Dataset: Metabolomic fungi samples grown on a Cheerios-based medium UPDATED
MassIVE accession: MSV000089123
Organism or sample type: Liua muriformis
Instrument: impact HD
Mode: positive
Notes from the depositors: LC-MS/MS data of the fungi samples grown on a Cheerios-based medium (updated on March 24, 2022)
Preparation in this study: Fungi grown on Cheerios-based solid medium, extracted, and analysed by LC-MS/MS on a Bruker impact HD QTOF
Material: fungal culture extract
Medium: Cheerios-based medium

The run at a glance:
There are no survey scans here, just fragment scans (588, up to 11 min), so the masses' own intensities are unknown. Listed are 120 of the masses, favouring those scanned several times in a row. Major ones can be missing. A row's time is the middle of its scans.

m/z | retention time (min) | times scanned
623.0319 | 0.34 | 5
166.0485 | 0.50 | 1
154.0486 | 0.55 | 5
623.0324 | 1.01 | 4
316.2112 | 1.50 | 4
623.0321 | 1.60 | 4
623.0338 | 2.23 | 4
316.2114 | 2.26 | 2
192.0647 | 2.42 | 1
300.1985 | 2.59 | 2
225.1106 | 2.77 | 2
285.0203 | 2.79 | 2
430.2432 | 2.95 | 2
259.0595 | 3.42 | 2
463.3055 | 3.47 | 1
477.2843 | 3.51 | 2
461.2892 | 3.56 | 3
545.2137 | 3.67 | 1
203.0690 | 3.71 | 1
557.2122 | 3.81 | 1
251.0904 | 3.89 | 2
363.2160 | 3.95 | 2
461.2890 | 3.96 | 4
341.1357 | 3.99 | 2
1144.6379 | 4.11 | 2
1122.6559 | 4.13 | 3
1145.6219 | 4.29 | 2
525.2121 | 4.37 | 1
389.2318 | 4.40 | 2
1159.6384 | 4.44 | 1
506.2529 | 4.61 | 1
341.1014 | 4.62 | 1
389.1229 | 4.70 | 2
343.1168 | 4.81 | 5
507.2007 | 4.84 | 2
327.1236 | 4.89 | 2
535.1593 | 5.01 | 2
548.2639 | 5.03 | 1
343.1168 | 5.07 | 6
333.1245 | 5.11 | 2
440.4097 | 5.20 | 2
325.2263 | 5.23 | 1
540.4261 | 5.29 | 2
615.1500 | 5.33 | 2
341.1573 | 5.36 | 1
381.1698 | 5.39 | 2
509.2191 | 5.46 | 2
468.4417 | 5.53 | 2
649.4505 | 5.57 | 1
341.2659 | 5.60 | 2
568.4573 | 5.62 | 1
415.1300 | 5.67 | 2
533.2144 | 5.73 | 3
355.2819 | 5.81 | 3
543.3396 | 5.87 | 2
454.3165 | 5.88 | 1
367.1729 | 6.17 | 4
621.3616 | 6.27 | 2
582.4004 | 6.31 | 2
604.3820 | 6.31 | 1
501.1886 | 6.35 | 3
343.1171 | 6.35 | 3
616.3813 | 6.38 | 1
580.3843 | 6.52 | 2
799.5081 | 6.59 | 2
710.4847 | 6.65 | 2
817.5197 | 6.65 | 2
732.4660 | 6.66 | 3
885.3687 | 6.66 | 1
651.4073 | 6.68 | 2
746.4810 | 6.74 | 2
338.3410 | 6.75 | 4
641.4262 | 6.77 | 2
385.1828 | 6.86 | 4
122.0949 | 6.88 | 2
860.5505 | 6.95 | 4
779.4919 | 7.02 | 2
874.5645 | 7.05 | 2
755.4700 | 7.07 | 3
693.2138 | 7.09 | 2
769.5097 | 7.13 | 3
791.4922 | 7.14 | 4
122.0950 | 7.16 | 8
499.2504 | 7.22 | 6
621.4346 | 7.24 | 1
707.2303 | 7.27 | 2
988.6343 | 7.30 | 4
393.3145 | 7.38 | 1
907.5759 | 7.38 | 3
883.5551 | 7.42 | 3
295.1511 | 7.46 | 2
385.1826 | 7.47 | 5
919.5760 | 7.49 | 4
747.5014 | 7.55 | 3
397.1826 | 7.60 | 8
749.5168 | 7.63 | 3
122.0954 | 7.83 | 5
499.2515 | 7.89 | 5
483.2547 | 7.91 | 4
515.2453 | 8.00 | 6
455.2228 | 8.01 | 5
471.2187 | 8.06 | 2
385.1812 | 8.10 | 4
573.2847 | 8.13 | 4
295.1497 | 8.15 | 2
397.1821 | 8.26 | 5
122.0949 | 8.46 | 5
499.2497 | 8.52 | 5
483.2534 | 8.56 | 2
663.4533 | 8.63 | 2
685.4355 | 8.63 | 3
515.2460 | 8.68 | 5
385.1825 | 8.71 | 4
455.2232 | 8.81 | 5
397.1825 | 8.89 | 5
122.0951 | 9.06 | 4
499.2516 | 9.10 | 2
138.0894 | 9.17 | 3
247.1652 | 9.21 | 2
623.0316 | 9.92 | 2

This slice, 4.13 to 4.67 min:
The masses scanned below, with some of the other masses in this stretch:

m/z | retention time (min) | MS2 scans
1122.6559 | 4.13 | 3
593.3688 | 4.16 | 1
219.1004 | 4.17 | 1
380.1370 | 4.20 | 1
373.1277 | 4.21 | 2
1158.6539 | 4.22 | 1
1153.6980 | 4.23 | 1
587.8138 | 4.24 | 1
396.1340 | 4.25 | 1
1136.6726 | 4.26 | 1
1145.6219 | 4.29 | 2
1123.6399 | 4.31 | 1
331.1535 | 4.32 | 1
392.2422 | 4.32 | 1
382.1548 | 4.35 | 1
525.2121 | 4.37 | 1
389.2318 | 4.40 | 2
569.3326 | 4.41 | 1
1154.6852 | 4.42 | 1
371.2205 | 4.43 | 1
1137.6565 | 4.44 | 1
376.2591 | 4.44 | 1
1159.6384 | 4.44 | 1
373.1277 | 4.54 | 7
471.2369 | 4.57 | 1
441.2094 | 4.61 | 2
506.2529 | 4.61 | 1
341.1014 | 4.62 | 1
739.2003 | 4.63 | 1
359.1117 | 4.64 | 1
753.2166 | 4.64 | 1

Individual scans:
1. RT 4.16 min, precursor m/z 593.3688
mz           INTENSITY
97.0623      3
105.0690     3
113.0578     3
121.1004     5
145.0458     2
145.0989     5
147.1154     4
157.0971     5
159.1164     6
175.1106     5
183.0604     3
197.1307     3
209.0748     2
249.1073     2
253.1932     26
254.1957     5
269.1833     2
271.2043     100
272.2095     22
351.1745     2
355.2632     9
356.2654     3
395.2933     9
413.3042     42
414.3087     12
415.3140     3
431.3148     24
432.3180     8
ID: Tentatively CC1C2C(CC3C4CC=C5CC(O)CCC5(C)C4CCC32C)OC12CCC(C)(COC1OC(CO)C(O)C(O)C1O)O2 or a related isomer (C33H52O9, [M+H]+). (p = 0.50). Likely class: Steroids and steroid derivatives.
Annotated peaks:
  m/z 121.1004 C9H13+
  m/z 145.0989 C11H13+
  m/z 175.1106 C12H15O+
  m/z 253.1932 C19H25+
  m/z 271.2043 C19H27O+

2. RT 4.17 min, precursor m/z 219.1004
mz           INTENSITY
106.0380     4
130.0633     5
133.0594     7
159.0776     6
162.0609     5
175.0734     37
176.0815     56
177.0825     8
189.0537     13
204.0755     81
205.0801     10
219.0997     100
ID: Likely formula C13H14O3 ([M+H]+, ion C13H15O3+). (p = 0.98). Likely class: Benzopyrans.
Annotated peaks:
  m/z 175.0734 C11H11O2+ (C2H4O lost)
  m/z 176.0815 C11H12O2+•
  m/z 189.0537 C11H9O3+ (C2H6 lost)
  m/z 204.0755 C12H12O3+•
  m/z 219.0997 precursor
Chance of each structure for C13H14O3 [M+H]+:
  7-methoxy-2,3,6-trimethylchromone, COc1cc2oc(C)c(C)c(=O)c2cc1C, p=0.13
  7-methoxy-2,3,8-trimethylchromen-4-one, COc1ccc2c(=O)c(C)c(C)oc2c1C, p=0.08
  2-ethyl-7-methoxy-5-methylchromen-4-one, CCc1cc(=O)c2c(C)cc(OC)cc2o1, p=0.06
  2-ethyl-7-methoxy-8-methylchromen-4-one, CCc1cc(=O)c2ccc(OC)c(C)c2o1, p=0.04
  not listed, p=0.69

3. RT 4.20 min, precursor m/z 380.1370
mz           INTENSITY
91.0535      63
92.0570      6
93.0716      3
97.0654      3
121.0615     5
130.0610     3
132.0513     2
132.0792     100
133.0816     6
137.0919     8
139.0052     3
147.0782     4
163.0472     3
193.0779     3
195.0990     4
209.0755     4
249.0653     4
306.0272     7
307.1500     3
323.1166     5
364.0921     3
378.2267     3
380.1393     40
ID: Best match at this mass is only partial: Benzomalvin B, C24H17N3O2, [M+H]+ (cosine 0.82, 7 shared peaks). No formula scored well. Small ions: 132.0792 C9H10N+, 91.0535 C7H7+.

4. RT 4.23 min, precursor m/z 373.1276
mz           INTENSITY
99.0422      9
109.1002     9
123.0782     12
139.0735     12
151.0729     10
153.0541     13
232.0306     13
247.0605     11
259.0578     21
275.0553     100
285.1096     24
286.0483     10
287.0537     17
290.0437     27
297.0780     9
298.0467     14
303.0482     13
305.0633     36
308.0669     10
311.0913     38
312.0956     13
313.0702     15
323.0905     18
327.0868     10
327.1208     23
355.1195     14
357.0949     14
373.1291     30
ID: Ion formula probably C20H21O7+.

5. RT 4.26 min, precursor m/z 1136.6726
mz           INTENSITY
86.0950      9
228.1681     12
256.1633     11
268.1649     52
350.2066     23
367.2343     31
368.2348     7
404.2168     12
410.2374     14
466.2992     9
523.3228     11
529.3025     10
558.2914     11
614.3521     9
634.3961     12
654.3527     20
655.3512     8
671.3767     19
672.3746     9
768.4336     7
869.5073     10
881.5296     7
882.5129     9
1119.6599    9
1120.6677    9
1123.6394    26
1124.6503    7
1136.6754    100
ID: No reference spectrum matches. No formula scored well. Small ions: 86.0950 C5H12N+.

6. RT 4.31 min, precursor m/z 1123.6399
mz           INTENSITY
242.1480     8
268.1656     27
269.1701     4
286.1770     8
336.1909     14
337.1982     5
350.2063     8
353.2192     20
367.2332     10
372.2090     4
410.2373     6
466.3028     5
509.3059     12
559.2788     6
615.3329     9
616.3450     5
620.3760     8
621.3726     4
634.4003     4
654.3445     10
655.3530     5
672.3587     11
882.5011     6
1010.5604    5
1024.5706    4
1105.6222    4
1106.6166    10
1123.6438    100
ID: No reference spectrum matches. No formula scored well. Mass differences fit H2O to 1105.6222.

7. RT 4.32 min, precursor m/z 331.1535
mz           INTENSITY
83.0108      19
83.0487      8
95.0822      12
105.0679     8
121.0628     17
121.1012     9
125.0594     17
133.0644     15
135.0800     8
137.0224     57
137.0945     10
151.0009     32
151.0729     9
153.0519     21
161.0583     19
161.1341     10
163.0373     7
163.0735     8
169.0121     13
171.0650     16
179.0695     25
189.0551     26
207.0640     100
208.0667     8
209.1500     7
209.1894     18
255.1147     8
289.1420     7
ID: The ion is C19H23O5+. (p = 0.96).
Annotated peaks:
  m/z 83.0487 C5H7O+
  m/z 105.0679 C8H9+
  m/z 121.0628 C8H9O+
  m/z 125.0594 C7H9O2+
  m/z 133.0644 C9H9O+ (C10H14O4 lost)
  m/z 135.0800 C9H11O+ (C10H12O4 lost)
  m/z 137.0224 C7H5O3+ (C12H18O2 lost)
  m/z 137.0945 C9H13O+ (C10H10O4 lost)
  m/z 161.0583 C10H9O2+ (C9H14O3 lost)
  m/z 163.0373 C9H7O3+ (C10H16O2 lost)
  m/z 163.0735 C10H11O2+ (C9H12O3 lost)
  m/z 169.0121 C7H5O5+ (C12H18 lost)
  m/z 179.0695 C10H11O3+ (C9H12O2 lost)
  m/z 207.0640 C11H11O4+ (C8H12O lost)
  m/z 289.1420 C17H21O4+ (C2H2O lost)

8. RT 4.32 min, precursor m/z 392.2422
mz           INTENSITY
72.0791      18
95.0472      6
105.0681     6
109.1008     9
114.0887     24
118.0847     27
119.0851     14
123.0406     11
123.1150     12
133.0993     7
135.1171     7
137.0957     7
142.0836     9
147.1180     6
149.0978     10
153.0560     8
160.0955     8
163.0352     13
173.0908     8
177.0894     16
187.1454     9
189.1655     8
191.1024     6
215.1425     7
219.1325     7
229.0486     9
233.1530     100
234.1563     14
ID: Ion formula probably C22H34NO5+. This ion alone may not settle the call.

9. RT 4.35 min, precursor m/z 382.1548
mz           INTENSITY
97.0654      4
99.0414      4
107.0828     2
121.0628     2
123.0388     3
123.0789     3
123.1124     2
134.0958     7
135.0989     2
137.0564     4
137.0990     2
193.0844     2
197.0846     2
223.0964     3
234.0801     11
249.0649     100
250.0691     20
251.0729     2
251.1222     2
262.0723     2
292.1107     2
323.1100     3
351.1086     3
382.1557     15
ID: The ion is C24H20N3O2+. A better scan would help confirm this.

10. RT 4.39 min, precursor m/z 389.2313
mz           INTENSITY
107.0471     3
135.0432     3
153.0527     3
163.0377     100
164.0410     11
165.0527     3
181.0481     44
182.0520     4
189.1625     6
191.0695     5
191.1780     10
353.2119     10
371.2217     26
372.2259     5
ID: Tentatively Mer-NF5003E, CC1CCC2C(C)(C)C(O)CCC2(C)C12Cc1c(O)cc(CO)c(C=O)c1O2 or a related isomer (C23H32O5, [M+H]+). (p = 0.62).
Annotated peaks:
  m/z 163.0377 C9H7O3+
  m/z 181.0481 C9H9O4+
  m/z 189.1625 C14H21+
  m/z 191.1780 C14H23+ (C9H10O5 lost)
Chance of each structure for C23H32O5 [M+H]+:
  Mer-NF5003E, CC1CCC2C(C)(C)C(O)CCC2(C)C12Cc1c(O)cc(CO)c(C=O)c1O2, p=0.36
  Myrothecisin D, CC1CCC2C(=CCC(O)C2(C)C)C1(C)Cc1c(O)cc(CO)c(C=O)c1O, p=0.19
  CC1CCC2C(C)(C)C(O)CCC2(C)C12Cc1c(cc(CO)c(C=O)c1O)O2, p=0.13
  not listed, p=0.32

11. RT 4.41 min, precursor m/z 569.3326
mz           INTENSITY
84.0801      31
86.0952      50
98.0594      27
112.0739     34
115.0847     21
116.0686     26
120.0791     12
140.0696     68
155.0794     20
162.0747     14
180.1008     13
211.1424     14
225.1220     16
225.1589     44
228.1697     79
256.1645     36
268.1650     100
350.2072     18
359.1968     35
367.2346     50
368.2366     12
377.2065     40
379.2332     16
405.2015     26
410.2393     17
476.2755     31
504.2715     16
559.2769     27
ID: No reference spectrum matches. No formula scored well. Small ions: 140.0696 C7H10NO2+, 120.0791 C8H10N+, 98.0594 C5H8NO+, 86.0952 C5H12N+, 84.0801 C5H10N+.

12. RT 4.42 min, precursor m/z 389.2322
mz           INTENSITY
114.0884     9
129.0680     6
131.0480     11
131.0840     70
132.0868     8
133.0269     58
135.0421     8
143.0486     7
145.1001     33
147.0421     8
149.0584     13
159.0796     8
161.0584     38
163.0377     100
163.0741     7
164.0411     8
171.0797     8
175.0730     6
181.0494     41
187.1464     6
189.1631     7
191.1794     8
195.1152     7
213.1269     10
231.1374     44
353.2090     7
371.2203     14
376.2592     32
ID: Likely formula C23H32O5 ([M+H]+, ion C23H33O5+). (p = 0.82).
Annotated peaks:
  m/z 129.0680 C10H9+
  m/z 131.0480 C9H7O+
  m/z 131.0840 C10H11+
  m/z 133.0269 C8H5O2+
  m/z 135.0421 C8H7O2+
  m/z 143.0486 C10H7O+
  m/z 145.1001 C11H13+
  m/z 147.0421 C9H7O2+
  m/z 149.0584 C9H9O2+
  m/z 159.0796 C11H11O+
  m/z 161.0584 C10H9O2+
  m/z 163.0377 C9H7O3+
  m/z 163.0741 C10H11O2+
  m/z 171.0797 C12H11O+
  m/z 175.0730 C11H11O2+
  m/z 187.1464 C14H19+
  m/z 195.1152 C15H15+ (C8H18O5 lost)
  m/z 353.2090 C23H29O3+ (2 H2O lost)

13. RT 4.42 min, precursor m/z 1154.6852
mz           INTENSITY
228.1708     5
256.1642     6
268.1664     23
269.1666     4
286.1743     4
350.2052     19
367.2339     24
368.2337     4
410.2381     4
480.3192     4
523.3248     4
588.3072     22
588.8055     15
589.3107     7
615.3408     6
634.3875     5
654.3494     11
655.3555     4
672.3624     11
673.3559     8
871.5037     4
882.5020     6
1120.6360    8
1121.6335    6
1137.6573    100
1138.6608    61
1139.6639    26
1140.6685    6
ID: Ion formula probably C57H92N11O14+. This ion alone may not settle the call.

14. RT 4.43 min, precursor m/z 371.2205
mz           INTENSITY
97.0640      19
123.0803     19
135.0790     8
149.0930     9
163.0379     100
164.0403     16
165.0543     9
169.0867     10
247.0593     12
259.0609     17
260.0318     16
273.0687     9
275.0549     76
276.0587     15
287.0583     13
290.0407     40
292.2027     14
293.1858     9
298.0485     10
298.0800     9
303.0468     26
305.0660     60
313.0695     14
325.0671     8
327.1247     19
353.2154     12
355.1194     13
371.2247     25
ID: Ion formula probably C23H31O4+. Much of the strong signal is not assigned to this ion.

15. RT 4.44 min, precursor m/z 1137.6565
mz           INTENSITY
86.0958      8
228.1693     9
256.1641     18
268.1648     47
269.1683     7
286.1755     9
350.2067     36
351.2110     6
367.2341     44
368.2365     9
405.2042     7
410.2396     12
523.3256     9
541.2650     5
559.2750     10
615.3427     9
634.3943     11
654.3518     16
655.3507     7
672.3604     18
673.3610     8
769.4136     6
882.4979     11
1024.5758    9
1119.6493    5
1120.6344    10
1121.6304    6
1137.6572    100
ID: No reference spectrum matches. No formula scored well. Small ions: 86.0958 C5H12N+.

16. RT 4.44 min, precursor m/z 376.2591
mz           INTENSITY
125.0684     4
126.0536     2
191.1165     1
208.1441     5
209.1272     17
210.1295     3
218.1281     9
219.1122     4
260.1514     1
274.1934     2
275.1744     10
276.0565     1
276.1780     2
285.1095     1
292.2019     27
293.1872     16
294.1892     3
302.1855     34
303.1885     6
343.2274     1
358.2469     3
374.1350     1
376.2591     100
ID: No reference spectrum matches. Formula candidates: C21H34N3O3+, score 0.82; C19H39NO4P+, score 0.15. If right, neutral C21H33N3O3, [M+H]+. Assuming C21H34N3O3+: assigned product ions: 358.2469 C21H32N3O2+, 209.1272 C11H17N2O2+, 191.1165 C11H15N2O+, 126.0536 C6H8NO2+.

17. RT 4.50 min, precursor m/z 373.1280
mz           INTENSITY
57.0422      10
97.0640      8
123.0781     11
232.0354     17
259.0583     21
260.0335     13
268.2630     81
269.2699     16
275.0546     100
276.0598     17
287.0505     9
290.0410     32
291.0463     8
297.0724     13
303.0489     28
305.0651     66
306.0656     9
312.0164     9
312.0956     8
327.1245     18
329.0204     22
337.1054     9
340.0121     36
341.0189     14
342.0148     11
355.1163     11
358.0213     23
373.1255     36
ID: Ion formula probably C20H21O7+.

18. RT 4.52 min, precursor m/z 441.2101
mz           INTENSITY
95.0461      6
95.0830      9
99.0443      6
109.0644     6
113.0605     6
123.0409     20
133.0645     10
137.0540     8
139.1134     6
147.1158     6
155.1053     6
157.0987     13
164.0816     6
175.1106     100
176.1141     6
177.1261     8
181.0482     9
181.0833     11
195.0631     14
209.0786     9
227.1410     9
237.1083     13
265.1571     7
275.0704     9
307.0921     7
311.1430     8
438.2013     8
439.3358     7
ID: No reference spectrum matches. No formula scored well. Small ions: 155.1053 C9H15O2+, 147.1158 C11H15+, 109.0644 C7H9O+.

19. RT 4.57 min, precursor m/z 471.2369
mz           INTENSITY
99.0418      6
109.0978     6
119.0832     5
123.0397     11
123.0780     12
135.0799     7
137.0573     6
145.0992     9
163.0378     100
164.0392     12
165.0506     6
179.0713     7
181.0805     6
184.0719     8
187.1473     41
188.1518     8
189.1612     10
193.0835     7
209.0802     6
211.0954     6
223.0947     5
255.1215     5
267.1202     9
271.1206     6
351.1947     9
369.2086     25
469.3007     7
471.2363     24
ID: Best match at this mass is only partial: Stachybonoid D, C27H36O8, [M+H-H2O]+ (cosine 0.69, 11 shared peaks). No formula scored well. Small ions: 145.0992 C11H13+, 135.0799 C9H11O+.

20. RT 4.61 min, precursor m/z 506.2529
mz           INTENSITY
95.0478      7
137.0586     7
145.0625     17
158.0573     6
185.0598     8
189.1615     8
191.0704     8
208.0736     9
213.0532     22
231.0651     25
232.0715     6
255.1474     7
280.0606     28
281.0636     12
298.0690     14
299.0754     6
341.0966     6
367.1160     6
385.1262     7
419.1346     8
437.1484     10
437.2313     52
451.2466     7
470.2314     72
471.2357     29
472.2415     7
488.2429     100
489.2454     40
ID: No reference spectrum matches. No formula scored well.

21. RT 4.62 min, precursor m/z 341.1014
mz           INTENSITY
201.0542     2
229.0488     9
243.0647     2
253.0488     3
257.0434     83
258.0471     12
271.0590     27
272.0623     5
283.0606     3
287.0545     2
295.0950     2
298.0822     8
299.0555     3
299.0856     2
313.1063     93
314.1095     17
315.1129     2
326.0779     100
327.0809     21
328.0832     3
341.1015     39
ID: Ion formula probably C19H17O6+. May be an in-source fragment.

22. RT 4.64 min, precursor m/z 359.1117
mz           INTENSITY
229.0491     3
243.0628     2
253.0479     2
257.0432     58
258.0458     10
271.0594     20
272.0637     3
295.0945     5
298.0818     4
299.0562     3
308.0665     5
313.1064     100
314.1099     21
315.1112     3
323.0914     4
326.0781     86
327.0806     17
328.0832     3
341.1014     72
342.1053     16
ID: The ion is C19H19O7+. A better scan would help confirm this.

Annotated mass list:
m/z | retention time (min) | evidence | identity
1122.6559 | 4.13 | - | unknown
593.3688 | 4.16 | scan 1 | tentatively CC1C2C(CC3C4CC=C5CC(O)CCC5(C)C4CCC32C)OC12CCC(C)(COC1OC(CO)C(O)C(O)C1O)O2 or an isomer, C33H52O9 [M+H]+
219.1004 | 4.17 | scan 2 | probably C13H14O3 [M+H]+
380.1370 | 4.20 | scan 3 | unknown
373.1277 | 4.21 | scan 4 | tentatively C20H21O7+
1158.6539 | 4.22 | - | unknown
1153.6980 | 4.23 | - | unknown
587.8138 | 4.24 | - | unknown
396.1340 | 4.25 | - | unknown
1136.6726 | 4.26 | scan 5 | unknown
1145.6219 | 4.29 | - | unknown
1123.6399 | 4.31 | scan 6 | unknown
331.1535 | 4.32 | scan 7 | C19H23O5+
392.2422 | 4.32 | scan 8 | tentatively C22H34NO5+
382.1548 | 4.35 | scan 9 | probably C24H20N3O2+
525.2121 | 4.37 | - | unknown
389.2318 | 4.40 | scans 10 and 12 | tentatively Mer-NF5003E or an isomer, C23H32O5 [M+H]+
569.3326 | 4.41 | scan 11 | unknown
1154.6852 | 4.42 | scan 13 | tentatively C57H92N11O14+
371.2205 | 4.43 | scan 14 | tentatively C23H31O4+ (the spectrum may be mixed)
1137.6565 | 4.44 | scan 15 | unknown
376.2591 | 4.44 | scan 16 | unknown
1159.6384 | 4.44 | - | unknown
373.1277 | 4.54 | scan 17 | tentatively C20H21O7+
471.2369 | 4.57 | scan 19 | unknown
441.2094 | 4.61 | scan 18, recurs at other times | unknown (perhaps background, or a peak's tail)
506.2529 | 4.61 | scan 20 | unknown
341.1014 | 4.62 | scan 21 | tentatively C19H17O6+
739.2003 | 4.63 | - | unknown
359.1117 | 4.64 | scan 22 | probably C19H19O7+
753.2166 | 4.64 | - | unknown